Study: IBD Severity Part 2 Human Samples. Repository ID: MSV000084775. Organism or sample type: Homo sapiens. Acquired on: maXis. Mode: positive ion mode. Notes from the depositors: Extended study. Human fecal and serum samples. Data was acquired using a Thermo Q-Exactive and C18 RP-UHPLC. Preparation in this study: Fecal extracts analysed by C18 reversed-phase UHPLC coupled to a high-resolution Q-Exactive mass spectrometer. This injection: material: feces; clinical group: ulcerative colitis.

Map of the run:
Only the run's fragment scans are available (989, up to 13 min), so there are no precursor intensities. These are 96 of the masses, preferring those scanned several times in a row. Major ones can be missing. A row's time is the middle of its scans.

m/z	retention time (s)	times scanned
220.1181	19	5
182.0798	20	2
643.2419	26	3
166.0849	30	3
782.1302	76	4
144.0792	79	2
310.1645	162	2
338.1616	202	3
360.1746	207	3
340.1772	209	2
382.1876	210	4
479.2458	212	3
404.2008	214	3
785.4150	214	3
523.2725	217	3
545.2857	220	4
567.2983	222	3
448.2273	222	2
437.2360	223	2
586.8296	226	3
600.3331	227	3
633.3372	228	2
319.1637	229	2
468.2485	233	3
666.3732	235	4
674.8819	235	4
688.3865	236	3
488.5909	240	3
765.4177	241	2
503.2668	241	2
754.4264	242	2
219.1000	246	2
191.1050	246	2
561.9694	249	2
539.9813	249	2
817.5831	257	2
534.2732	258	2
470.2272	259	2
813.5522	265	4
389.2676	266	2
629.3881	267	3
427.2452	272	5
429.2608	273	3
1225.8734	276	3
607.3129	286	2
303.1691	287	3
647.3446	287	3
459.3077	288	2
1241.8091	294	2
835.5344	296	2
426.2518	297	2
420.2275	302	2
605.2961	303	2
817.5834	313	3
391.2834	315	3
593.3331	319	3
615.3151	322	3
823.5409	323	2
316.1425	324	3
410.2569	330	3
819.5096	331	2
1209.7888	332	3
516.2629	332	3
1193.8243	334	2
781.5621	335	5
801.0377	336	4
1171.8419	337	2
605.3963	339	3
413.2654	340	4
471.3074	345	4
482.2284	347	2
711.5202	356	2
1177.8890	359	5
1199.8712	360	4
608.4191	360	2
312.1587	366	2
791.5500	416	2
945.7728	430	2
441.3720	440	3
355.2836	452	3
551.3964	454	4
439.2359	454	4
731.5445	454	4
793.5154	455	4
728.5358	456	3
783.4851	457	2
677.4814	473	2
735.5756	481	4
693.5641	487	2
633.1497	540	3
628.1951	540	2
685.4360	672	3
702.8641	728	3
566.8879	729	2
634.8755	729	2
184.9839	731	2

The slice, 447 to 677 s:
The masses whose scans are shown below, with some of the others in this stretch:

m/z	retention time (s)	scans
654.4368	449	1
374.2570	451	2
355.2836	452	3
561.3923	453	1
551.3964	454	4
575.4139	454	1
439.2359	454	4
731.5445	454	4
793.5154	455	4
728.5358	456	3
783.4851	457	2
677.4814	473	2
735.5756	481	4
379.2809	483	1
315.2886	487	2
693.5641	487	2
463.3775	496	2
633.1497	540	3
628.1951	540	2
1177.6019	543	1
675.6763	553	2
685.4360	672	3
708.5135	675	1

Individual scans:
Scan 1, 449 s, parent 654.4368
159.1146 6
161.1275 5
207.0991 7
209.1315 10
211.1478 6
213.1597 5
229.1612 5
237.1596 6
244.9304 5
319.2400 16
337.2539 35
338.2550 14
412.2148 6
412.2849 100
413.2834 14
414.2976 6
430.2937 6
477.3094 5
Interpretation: Tentative composition C39H60NO7+.

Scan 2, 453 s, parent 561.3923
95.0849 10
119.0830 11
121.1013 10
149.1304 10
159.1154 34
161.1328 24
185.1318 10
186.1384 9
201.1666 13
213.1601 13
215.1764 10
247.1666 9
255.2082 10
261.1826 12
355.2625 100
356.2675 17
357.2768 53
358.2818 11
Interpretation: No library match. Formula: undetermined. Low-mass fragments fit 159.1154 C12H15+, 121.1013 C9H13+, 95.0849 C7H11+.

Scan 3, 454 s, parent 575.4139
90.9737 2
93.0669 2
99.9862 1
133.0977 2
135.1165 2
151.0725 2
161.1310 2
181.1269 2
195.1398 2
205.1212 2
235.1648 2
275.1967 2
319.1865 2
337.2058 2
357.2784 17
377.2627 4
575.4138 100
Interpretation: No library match. Formula: undetermined. Low-mass fragments fit 161.1310 C12H17+, 135.1165 C10H15+.

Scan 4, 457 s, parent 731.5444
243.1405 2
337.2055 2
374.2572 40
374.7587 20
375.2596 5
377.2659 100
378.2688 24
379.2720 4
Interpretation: Probably MG 18:2, C21H38O4, as [2M+Na]+. This ion alone may not settle the call.

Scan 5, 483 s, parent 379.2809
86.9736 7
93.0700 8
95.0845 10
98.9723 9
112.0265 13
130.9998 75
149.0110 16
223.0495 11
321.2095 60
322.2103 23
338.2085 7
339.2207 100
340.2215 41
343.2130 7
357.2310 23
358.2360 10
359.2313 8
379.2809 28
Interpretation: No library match. Formula: undetermined. Low-mass fragments fit 95.0845 C7H11+, 93.0700 C7H9+.

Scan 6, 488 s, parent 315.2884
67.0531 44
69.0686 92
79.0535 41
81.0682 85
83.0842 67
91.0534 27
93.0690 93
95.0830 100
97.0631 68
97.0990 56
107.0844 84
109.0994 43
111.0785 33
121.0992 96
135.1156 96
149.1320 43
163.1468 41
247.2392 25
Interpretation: C19H39O3+; most likely C19H38O3 as [M+H]+. No structure assigned.
Peak formulas, by exact mass:
  247.2392 C18H31+
  163.1468 C12H19+
  149.1320 C11H17+
  135.1156 C10H15+
  121.0992 C9H13+
  111.0785 C7H11O+
  109.0994 C8H13+
  107.0844 C8H11+
  97.0990 C7H13+
  97.0631 C6H9O+
  93.0690 C7H9+
  91.0534 C7H7+
  83.0842 C6H11+
  81.0682 C6H9+
  79.0535 C6H7+
  69.0686 C5H9+
  67.0531 C5H7+

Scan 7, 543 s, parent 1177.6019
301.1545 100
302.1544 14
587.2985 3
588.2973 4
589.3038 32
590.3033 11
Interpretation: Tentative composition C66H81N8O12+. This ion alone may not settle the call.

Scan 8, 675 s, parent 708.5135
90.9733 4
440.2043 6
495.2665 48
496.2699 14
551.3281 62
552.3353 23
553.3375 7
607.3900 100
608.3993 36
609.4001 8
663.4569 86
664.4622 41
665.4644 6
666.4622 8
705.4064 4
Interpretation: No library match. Candidate ion formulas, none certain: C37H75NO9P+ 0.22.

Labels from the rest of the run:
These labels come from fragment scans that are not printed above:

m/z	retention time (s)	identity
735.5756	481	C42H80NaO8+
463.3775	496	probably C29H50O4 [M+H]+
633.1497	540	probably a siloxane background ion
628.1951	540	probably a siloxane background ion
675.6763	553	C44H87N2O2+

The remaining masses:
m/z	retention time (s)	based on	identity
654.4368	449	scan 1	tentatively C39H60NO7+
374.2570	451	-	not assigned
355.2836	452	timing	probably [M+H]+ of the molecule that gives 731.5445 (likely MG 18:2)
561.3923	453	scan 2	not assigned
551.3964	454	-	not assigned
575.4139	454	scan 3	not assigned
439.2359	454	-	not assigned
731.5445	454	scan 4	likely MG 18:2, C21H38O4 [2M+Na]+
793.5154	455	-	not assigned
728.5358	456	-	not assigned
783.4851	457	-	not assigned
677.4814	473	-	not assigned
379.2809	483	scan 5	not assigned
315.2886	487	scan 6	probably C19H38O3 [M+H]+
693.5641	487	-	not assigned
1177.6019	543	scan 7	tentatively C66H81N8O12+
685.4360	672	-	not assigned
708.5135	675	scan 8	not assigned

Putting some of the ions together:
- At 454 s, 2 masses probably come from one molecule, likely MG 18:2 (C21H38O4): 731.5445 [2M+Na]+ and 355.2836 [M+H]+.